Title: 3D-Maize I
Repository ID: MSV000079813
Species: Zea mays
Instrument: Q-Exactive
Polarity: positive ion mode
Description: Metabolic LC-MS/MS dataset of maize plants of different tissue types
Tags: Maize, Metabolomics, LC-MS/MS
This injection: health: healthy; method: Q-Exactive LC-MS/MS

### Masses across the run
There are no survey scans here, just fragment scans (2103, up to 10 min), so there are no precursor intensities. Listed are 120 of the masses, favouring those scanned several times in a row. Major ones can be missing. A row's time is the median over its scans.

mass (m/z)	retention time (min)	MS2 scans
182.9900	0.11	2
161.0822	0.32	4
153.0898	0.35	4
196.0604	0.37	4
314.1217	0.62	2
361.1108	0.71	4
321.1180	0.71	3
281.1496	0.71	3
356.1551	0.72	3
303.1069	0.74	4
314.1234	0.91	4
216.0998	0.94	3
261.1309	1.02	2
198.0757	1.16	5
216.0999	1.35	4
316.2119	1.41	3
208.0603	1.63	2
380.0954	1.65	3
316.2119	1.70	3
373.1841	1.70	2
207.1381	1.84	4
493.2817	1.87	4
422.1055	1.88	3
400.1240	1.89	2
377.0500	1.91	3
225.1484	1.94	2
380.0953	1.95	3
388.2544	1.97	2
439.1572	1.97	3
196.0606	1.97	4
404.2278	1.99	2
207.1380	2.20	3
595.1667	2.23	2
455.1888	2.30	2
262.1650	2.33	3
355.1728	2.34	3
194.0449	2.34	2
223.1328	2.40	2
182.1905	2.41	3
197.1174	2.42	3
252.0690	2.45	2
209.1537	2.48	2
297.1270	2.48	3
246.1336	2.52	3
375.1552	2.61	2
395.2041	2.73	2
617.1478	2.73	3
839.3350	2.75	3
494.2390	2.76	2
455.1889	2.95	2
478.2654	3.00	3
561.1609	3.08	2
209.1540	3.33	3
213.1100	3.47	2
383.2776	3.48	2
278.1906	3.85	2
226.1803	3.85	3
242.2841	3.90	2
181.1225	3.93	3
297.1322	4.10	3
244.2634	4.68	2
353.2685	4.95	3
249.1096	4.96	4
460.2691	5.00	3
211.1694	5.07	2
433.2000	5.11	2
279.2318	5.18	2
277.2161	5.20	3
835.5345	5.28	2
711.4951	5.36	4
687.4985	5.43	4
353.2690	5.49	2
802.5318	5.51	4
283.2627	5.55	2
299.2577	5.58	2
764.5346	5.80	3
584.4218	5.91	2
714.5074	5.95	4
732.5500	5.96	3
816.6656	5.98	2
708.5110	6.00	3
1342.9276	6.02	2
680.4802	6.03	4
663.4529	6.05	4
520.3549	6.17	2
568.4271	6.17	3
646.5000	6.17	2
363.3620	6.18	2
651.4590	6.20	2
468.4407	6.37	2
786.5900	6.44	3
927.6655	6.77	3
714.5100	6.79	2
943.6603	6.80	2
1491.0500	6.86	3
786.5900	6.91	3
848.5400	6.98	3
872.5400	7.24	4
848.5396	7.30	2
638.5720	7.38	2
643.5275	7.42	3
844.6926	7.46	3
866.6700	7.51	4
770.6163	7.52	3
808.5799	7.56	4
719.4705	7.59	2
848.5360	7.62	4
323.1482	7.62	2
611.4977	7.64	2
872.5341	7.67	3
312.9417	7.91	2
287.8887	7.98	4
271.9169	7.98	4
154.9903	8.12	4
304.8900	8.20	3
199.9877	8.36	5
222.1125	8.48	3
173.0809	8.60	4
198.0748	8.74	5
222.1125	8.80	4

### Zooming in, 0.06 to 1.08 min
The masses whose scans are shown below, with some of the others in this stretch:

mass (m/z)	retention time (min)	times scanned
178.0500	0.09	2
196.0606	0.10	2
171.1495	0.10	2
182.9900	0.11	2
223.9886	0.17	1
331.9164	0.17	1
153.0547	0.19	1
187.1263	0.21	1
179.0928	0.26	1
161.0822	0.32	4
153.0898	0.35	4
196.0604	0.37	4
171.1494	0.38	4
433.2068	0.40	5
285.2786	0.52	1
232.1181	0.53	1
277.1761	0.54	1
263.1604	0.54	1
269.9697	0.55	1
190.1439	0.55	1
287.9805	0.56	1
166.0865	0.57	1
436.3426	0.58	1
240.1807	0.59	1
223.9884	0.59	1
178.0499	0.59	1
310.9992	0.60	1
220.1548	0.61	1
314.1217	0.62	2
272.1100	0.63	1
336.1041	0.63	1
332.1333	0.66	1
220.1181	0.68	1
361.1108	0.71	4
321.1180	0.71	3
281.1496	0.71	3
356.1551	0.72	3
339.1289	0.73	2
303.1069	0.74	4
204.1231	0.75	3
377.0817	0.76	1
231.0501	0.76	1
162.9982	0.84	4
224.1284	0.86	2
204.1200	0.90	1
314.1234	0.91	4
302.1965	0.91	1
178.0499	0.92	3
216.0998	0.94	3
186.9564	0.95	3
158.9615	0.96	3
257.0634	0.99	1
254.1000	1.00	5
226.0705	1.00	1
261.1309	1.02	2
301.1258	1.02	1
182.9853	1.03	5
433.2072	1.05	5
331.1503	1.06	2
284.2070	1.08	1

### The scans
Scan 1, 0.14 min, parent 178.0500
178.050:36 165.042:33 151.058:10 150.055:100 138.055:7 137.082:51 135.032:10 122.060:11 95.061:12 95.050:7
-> Best ion formula, uncertain: C9H8NO3+.
Assigned peaks: 178.050 C9H8NO3+ precursor | 165.042 C8H7NO3+• | 150.055 C8H8NO2+ (loss of CO) | 122.060 C7H8NO+ (loss of C2O2) | 95.050 C6H7O+ (loss of C3HNO2)
Structure candidates, most likely first: 9% 5-Methoxyisatin, COc1ccc2c(c1)C(=O)C(=O)N2 as [M+H]+ | 9% 2-Hydroxy-7-methoxy-2H-1,4-benzoxazin-3(4H)-one, COc1ccc2c(c1)OC(O)C(=O)N2 as [M+H-H2O]+ | 82% not listed

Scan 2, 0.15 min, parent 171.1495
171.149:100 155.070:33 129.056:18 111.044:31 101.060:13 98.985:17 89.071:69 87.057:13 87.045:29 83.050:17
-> Best ion formula, uncertain: C9H19N2O+.

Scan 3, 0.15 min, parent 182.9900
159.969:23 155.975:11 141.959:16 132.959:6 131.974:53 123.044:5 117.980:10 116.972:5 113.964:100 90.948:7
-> Reads as inorganic or metal-containing ion.

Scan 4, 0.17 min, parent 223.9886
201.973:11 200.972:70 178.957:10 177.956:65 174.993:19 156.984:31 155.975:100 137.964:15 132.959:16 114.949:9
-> Reads as inorganic or metal-containing ion.

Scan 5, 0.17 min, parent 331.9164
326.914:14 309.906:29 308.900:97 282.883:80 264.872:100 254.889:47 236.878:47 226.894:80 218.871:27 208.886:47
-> Reads as inorganic or metal-containing ion.

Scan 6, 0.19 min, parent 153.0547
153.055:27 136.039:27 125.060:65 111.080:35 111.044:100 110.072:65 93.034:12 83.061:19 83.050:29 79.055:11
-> C8H9O3+; most likely C8H8O3 as [M+H]+. No structure assigned.
Assigned peaks: 153.055 C8H9O3+ precursor | 125.060 C7H9O2+ (loss of CO) | 111.044 C6H7O2+ (loss of C2H2O) | 93.034 C6H5O+ (loss of C2H4O2) | 83.050 C5H7O+ (loss of C3H2O2) | 79.055 C6H7+ (loss of C2H2O3)
Structure candidates for C8H8O3 [M+H]+, most likely first: 23% Vanillin, COc1cc(C=O)ccc1O | 77% not listed

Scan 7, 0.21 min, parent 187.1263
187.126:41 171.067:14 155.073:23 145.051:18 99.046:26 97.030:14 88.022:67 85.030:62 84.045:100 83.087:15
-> Best ion formula, uncertain: C9H19N2S+. This spectrum alone may not be enough to confirm it. Much of the strong signal is not assigned to this ion.

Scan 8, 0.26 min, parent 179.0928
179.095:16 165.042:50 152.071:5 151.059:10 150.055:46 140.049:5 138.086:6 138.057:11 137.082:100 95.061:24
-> Best ion formula, uncertain: C8H11N4O+.
Assigned peaks: 179.095 C8H11N4O+ precursor | 150.055 C6H6N4O+• | 137.082 C6H9N4+ (loss of C2H2O) | 95.061 C5H7N2+ (loss of C3H4N2O)

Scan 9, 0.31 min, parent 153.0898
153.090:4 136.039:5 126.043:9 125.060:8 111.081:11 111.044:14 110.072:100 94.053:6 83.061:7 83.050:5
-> C9H13O2+; most likely C9H12O2 as [M+H]+. No structure assigned.

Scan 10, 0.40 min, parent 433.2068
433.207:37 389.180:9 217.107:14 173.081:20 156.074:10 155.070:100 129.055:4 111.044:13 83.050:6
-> [M+H]+ of C20H32O10; best candidate, uncertain: 1,4,7,14,17,20-hexaoxacyclohexacosane-8,13,21,26-tetrone, O=C1CCCCC(=O)OCCOCCOC(=O)CCCCC(=O)OCCOCCO1. Class: Carboxylic acids and derivatives.
Assigned peaks: 433.207 C20H33O10+ precursor | 217.107 C10H17O5+ | 173.081 C8H13O4+ | 155.070 C8H11O3+ | 129.055 C6H9O3+ | 111.044 C6H7O2+ | 83.050 C5H7O+
Structure candidates for C20H32O10 [M+H]+, most likely first: 67% 1,4,7,14,17,20-hexaoxacyclohexacosane-8,13,21,26-tetrone, O=C1CCCCC(=O)OCCOCCOC(=O)CCCCC(=O)OCCOCCO1 | 33% not listed

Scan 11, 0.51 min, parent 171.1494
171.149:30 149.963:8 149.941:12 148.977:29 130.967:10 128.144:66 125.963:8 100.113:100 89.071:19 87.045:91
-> C9H19N2O+; most likely C9H18N2O as [M+H]+. No structure assigned.
Assigned peaks: 171.149 C9H19N2O+ precursor | 128.144 C8H18N+ (loss of HNCO) | 100.113 C6H14N+ (loss of C3H5NO) | 89.071 C3H9N2O+ (loss of C6H10)

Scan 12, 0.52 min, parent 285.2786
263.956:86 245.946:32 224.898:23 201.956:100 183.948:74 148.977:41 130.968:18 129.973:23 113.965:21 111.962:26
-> The ion is C18H37O2+. This scan alone may not settle the call. Much of the strong signal is not assigned to this ion.

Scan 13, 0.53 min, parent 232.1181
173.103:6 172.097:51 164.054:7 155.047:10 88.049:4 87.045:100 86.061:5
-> Best ion formula, uncertain: C10H18NO5+. This scan alone may not settle the call.
Assigned peaks: 172.097 C8H14NO3+ (loss of C2H4O2) | 87.045 C4H7O2+ | 86.061 C4H8NO+
Structure candidates for C10H17NO5 [M+H]+, most likely first: 14% 2-[acetyl(2-acetyloxyethyl)amino]ethyl acetate, CC(=O)OCCN(CCOC(C)=O)C(C)=O | 86% not listed

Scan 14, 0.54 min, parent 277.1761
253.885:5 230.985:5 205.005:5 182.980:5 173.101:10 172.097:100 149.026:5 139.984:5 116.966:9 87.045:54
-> Best ion formula, uncertain: C12H25N2O5+. This spectrum alone may not be enough to confirm it.
Assigned peaks: 172.097 C8H14NO3+ | 87.045 C4H7O2+

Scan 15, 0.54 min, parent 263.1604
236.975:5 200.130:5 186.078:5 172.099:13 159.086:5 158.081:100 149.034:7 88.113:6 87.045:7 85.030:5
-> Best ion formula, uncertain: C11H23N2O5+. This scan alone may not settle the call.
Assigned peaks: 172.099 C11H12N2+• | 158.081 C7H12NO3+ | 88.113 C5H14N+ | 87.045 C4H7O2+ | 85.030 C4H5O2+

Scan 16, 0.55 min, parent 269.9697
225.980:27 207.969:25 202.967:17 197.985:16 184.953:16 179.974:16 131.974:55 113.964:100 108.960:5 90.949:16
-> Reads as inorganic or metal-containing ion.

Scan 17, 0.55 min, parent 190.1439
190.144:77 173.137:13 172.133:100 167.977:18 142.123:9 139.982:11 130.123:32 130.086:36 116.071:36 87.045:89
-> C9H20NO3+; most likely C9H19NO3 as [M+H]+. No structure assigned.
Assigned peaks: 190.144 C9H20NO3+ precursor | 172.133 C9H18NO2+ (loss of H2O) | 142.123 C8H16NO+ (loss of CH4O2) | 130.123 C7H16NO+ (loss of C2H4O2) | 130.086 C6H12NO2+ (loss of C3H8O) | 116.071 C5H10NO2+ (loss of C4H10O) | 87.045 C4H7O2+

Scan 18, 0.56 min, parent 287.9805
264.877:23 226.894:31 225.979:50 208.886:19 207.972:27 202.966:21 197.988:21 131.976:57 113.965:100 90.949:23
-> Reads as inorganic or metal-containing ion.

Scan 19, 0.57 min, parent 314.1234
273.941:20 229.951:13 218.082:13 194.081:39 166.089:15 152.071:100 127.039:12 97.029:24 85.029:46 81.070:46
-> C14H20NO7+; most likely C14H19NO7 as [M+H]+. No structure assigned.
Assigned peaks: 218.082 C12H12NO3+ | 194.081 C10H12NO3+ | 152.071 C8H10NO2+ | 127.039 C6H7O3+ | 97.029 C5H5O2+ | 85.029 C4H5O2+ | 81.070 C6H9+
Structure candidates for C14H19NO7 [M+H]+, most likely first: 20% O=C1C2CC=CCC2C(=O)N1C1OC(CO)C(O)C(O)C1O (in silico) | 80% not listed

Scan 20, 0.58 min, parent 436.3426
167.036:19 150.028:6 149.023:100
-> C26H46NO4+; most likely C26H42O4 as [M+NH4]+. No structure assigned. Class: Benzene and substituted derivatives.
Assigned peaks: 149.023 C8H5O3+
Structure candidates for C26H42O4 [M+NH4]+, most likely first: 10% Dinonyl phthalate, CCCCCCCCCOC(=O)c1ccccc1C(=O)OCCCCCCCCC | 3% dinonan-2-yl benzene-1,3-dicarboxylate, CCCCCCCC(C)OC(=O)c1cccc(C(=O)OC(C)CCCCCCC)c1 | 3% Di(2,6-dimethyl-4-heptyl) phthalate, CC(C)CC(CC(C)C)OC(=O)c1ccccc1C(=O)OC(CC(C)C)CC(C)C | 84% not listed

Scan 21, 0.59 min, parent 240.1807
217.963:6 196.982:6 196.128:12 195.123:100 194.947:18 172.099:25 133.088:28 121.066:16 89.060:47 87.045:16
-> [M+NH4]+ of C10H22O5; best candidate, uncertain: 3,6,9,12-Tetraoxatetradecan-1-ol, CCOCCOCCOCCOCCO. Class: Organooxygen compounds. This scan alone may not settle the call.
Assigned peaks: 195.123 C8H19O5+ (loss of C2H7N) | 89.060 C4H9O2+
Structure candidates for C10H22O5 [M+NH4]+, most likely first: 68% 3,6,9,12-Tetraoxatetradecan-1-ol, CCOCCOCCOCCOCCO | 32% not listed

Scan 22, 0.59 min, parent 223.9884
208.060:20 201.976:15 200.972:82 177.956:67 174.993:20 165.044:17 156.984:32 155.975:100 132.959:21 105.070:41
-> Reads as inorganic or metal-containing ion.

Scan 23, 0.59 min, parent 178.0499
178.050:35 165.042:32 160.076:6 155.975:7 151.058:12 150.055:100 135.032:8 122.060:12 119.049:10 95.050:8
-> C9H8NO3+; most likely C9H7NO3 as [M+H]+. No structure assigned.
Assigned peaks: 178.050 C9H8NO3+ precursor | 165.042 C8H7NO3+• | 150.055 C8H8NO2+ (loss of CO) | 122.060 C7H8NO+ (loss of C2O2) | 119.049 C8H7O+ (loss of CHNO2) | 95.050 C6H7O+ (loss of C3HNO2)
Structure candidates for C9H7NO3 [M+H]+, most likely first: 18% 5-Methoxyisatin, COc1ccc2c(c1)C(=O)C(=O)N2 | 82% not listed

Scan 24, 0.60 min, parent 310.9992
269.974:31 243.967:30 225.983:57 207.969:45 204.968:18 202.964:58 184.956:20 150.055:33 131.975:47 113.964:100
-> Reads as inorganic or metal-containing ion.

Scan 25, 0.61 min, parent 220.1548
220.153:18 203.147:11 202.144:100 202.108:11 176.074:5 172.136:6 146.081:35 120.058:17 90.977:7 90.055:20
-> C10H22NO4+; most likely C10H21NO4 as [M+H]+. No structure assigned. This scan alone may not settle the call.
Assigned peaks: 220.153 C10H22NO4+ precursor | 202.144 C10H20NO3+ (loss of H2O) | 146.081 C6H12NO3+ (loss of C4H10O) | 120.058 C8H8O+• | 90.055 C3H8NO2+

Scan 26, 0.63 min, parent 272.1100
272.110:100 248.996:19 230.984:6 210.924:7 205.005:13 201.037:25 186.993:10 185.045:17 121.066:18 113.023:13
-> Best ion formula, uncertain: C10H19NNaO6+. This scan alone may not settle the call.

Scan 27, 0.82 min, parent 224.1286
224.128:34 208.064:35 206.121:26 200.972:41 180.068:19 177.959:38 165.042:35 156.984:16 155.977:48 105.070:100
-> The ion is C12H18NO3+. Much of the strong signal is not assigned to this ion.

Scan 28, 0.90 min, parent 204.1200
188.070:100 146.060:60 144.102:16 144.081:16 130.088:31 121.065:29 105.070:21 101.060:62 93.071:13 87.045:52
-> No annotation.

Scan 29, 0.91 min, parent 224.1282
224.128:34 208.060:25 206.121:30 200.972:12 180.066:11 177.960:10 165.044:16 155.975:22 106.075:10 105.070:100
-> The ion is C12H18NO3+.

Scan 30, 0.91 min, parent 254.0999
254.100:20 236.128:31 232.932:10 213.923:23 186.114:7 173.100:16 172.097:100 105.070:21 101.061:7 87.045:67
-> C10H17NNaO5+; most likely C10H17NO5 as [M+Na]+. No structure assigned. This scan alone may not settle the call.
Assigned peaks: 254.100 C10H17NNaO5+ precursor | 186.114 C9H16NO3+ (loss of CHNaO2) | 172.097 C8H14NO3+ (loss of C2H3NaO2) | 105.070 C8H9+ | 101.061 C5H9O2+ | 87.045 C4H7O2+
Structure candidates for C10H17NO5 [M+Na]+, most likely first: 29% 2-[acetyl(2-acetyloxyethyl)amino]ethyl acetate, CC(=O)OCCN(CCOC(C)=O)C(C)=O | 71% not listed

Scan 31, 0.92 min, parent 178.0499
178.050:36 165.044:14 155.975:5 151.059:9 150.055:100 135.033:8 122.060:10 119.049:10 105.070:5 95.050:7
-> C9H8NO3+; most likely C9H7NO3 as [M+H]+. No structure assigned. This scan alone may not settle the call.
Assigned peaks: 178.050 C9H8NO3+ precursor | 150.055 C8H8NO2+ (loss of CO) | 122.060 C7H8NO+ (loss of C2O2) | 119.049 C8H7O+ (loss of CHNO2) | 95.050 C6H7O+ (loss of C3HNO2)
Structure candidates, most likely first: 7% 5-Methoxyisatin, COc1ccc2c(c1)C(=O)C(=O)N2 as [M+H]+ | 3% 2-Hydroxy-7-methoxy-2H-1,4-benzoxazin-3(4H)-one, COc1ccc2c(c1)OC(O)C(=O)N2 as [M+H-H2O]+ | 90% not listed

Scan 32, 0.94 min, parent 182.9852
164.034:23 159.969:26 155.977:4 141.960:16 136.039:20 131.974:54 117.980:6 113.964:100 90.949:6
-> Reads as inorganic or metal-containing ion.

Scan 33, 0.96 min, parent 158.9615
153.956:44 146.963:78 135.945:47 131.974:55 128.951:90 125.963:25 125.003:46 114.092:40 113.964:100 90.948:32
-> Reads as salt cluster ion.

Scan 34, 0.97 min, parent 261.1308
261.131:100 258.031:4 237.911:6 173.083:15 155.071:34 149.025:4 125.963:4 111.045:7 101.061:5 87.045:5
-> Likely pentaethylene glycol, OCCOCCOCCOCCOCCO (C10H22O6, [M+Na]+). Class: Organooxygen compounds. Another ion of the same compound would help confirm this.
Assigned peaks: 261.131 C10H22NaO6+ precursor | 155.071 C8H11O3+ | 111.045 C6H7O2+ | 101.061 C5H9O2+ | 87.045 C4H7O2+

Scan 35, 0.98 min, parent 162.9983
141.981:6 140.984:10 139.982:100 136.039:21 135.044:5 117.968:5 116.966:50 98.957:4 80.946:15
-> Reads as inorganic or metal-containing ion.

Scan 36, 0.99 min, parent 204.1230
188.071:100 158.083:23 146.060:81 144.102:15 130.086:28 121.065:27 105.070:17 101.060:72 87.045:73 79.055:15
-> Best ion formula, uncertain: C9H18NO4+.
Assigned peaks: 144.102 C7H14NO2+ (loss of C2H4O2) | 130.086 C6H12NO2+ (loss of C3H6O2) | 121.065 C8H9O+ | 105.070 C8H9+ | 101.060 C5H9O2+ | 87.045 C4H7O2+ | 79.055 C6H7+

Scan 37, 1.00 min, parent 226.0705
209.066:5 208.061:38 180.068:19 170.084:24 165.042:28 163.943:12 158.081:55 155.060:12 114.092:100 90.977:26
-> Best ion formula, uncertain: C10H12NO5+.

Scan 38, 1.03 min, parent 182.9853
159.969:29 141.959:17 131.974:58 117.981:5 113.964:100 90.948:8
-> Reads as inorganic or metal-containing ion.

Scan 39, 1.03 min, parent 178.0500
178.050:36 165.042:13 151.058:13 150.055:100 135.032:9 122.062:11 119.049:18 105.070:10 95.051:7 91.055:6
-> The ion is C9H8NO3+. This scan alone may not settle the call.
Assigned peaks: 178.050 C9H8NO3+ precursor | 165.042 C8H7NO3+• | 150.055 C8H8NO2+ (loss of CO) | 119.049 C8H7O+ (loss of CHNO2) | 91.055 C7H7+ (loss of C2HNO3)
Structure candidates, most likely first: 9% 5-Methoxyisatin, COc1ccc2c(c1)C(=O)C(=O)N2 as [M+H]+ | 3% 2-Hydroxy-7-methoxy-2H-1,4-benzoxazin-3(4H)-one, COc1ccc2c(c1)OC(O)C(=O)N2 as [M+H-H2O]+ | 88% not listed

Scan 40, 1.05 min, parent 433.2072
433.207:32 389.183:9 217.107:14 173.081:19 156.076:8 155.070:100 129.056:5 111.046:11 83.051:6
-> [M+H]+ of C20H32O10; best candidate, uncertain: 1,4,7,14,17,20-hexaoxacyclohexacosane-8,13,21,26-tetrone, O=C1CCCCC(=O)OCCOCCOC(=O)CCCCC(=O)OCCOCCO1.
Assigned peaks: 433.207 C20H33O10+ precursor | 389.183 C18H29O9+ (loss of C2H4O) | 217.107 C10H17O5+ | 173.081 C8H13O4+ | 155.070 C8H11O3+
Structure candidates for C20H32O10 [M+H]+, most likely first: 66% 1,4,7,14,17,20-hexaoxacyclohexacosane-8,13,21,26-tetrone, O=C1CCCCC(=O)OCCOCCOC(=O)CCCCC(=O)OCCOCCO1 | 34% not listed

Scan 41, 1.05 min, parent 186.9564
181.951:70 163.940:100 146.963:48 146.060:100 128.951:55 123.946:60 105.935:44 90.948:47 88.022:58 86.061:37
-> Reads as inorganic or metal-containing ion.

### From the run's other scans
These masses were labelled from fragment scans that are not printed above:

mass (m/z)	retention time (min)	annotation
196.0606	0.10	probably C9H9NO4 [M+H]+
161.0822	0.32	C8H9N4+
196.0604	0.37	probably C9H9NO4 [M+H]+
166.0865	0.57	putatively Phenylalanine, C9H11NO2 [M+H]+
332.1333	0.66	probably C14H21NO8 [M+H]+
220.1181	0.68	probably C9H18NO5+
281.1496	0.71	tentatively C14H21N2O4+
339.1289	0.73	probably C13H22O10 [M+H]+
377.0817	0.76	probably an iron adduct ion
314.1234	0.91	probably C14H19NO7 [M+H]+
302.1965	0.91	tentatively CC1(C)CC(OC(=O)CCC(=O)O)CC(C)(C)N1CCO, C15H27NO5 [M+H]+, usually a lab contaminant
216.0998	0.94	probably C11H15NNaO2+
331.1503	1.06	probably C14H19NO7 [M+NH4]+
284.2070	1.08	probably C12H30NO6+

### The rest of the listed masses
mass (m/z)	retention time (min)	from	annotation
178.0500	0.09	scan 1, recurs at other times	tentatively C9H8NO3+ (perhaps background, or a peak's tail)
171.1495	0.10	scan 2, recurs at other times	tentatively C9H19N2O+ (perhaps background, or a peak's tail)
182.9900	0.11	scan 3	probably an inorganic or metal-containing ion
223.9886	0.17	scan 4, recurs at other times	probably an inorganic or metal-containing ion (perhaps background, or a peak's tail)
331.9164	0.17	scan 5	probably an inorganic or metal-containing ion
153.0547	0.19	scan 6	probably C8H8O3 [M+H]+
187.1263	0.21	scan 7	tentatively C9H19N2S+ (the spectrum may be mixed)
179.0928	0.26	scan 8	tentatively C8H11N4O+
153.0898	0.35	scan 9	probably C9H12O2 [M+H]+
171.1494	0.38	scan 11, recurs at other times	probably C9H18N2O [M+H]+ (perhaps background, or a peak's tail)
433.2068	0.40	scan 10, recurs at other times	tentatively 1,4,7,14,17,20-hexaoxacyclohexacosane-8,13,21,26-tetrone, C20H32O10 [M+H]+, usually a lab contaminant (perhaps background, or a peak's tail)
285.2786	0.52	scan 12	probably C18H37O2+ (the spectrum may be mixed)
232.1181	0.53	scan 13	tentatively C10H18NO5+
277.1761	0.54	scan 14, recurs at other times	tentatively C12H25N2O5+ (perhaps background, or a peak's tail)
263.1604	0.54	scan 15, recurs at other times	tentatively C11H23N2O5+ (perhaps background, or a peak's tail)
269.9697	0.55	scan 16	probably an inorganic or metal-containing ion
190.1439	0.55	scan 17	probably C9H19NO3 [M+H]+
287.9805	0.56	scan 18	probably an inorganic or metal-containing ion
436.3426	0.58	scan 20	probably C26H42O4 [M+NH4]+
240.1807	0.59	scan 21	tentatively 3,6,9,12-Tetraoxatetradecan-1-ol, C10H22O5 [M+NH4]+, usually a lab contaminant
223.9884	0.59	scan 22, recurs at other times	probably an inorganic or metal-containing ion (perhaps background, or a peak's tail)
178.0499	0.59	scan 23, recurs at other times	probably C9H7NO3 [M+H]+ (perhaps background, or a peak's tail)
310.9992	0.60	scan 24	probably an inorganic or metal-containing ion
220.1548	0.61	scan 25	probably C10H21NO4 [M+H]+
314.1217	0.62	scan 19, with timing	probably [M+H-H2O]+ of the molecule that gives 332.1333 (C14H21NO8)
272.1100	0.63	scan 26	tentatively C10H19NNaO6+
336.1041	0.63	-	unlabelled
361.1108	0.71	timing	probably [M+Na]+ of the molecule that gives 339.1289 (C13H22O10)
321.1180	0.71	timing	probably [M+H-H2O]+ of the molecule that gives 339.1289 (C13H22O10)
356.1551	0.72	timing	probably [M+NH4]+ of the molecule that gives 339.1289 (C13H22O10)
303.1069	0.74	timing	probably [M+H-2H2O]+ of the molecule that gives 339.1289 (C13H22O10)
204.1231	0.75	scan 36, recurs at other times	tentatively C9H18NO4+ (perhaps background, or a peak's tail)
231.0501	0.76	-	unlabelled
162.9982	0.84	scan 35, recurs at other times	probably an inorganic or metal-containing ion (perhaps background, or a peak's tail)
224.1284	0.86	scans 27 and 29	probably C12H18NO3+ (the spectrum may be mixed)
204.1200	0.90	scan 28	unlabelled
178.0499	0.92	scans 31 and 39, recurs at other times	probably C9H7NO3 [M+H]+ (perhaps background, or a peak's tail)
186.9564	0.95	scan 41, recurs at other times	probably an inorganic or metal-containing ion (perhaps background, or a peak's tail)
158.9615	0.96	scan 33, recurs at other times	probably a salt cluster ion (perhaps background, or a peak's tail)
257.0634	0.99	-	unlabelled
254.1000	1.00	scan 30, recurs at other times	probably C10H17NO5 [M+Na]+ (perhaps background, or a peak's tail)
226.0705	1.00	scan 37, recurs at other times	tentatively C10H12NO5+ (perhaps background, or a peak's tail)
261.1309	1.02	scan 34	likely pentaethylene glycol, C10H22O6 [M+Na]+, usually a lab contaminant
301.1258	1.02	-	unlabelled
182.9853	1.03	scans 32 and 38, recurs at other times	probably an inorganic or metal-containing ion (perhaps background, or a peak's tail)
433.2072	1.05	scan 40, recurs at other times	tentatively 1,4,7,14,17,20-hexaoxacyclohexacosane-8,13,21,26-tetrone, C20H32O10 [M+H]+, usually a lab contaminant (perhaps background, or a peak's tail)

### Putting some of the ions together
- At 0.66 min, 2 masses probably come from one molecule, C14H21NO8: 332.1333 [M+H]+ and 314.1217 [M+H-H2O]+.
- At 0.73 min, 5 masses probably come from one molecule, C13H22O10: 339.1289 [M+H]+, 361.1108 [M+Na]+, 356.1551 [M+NH4]+, 321.1180 [M+H-H2O]+ and 303.1069 [M+H-2H2O]+.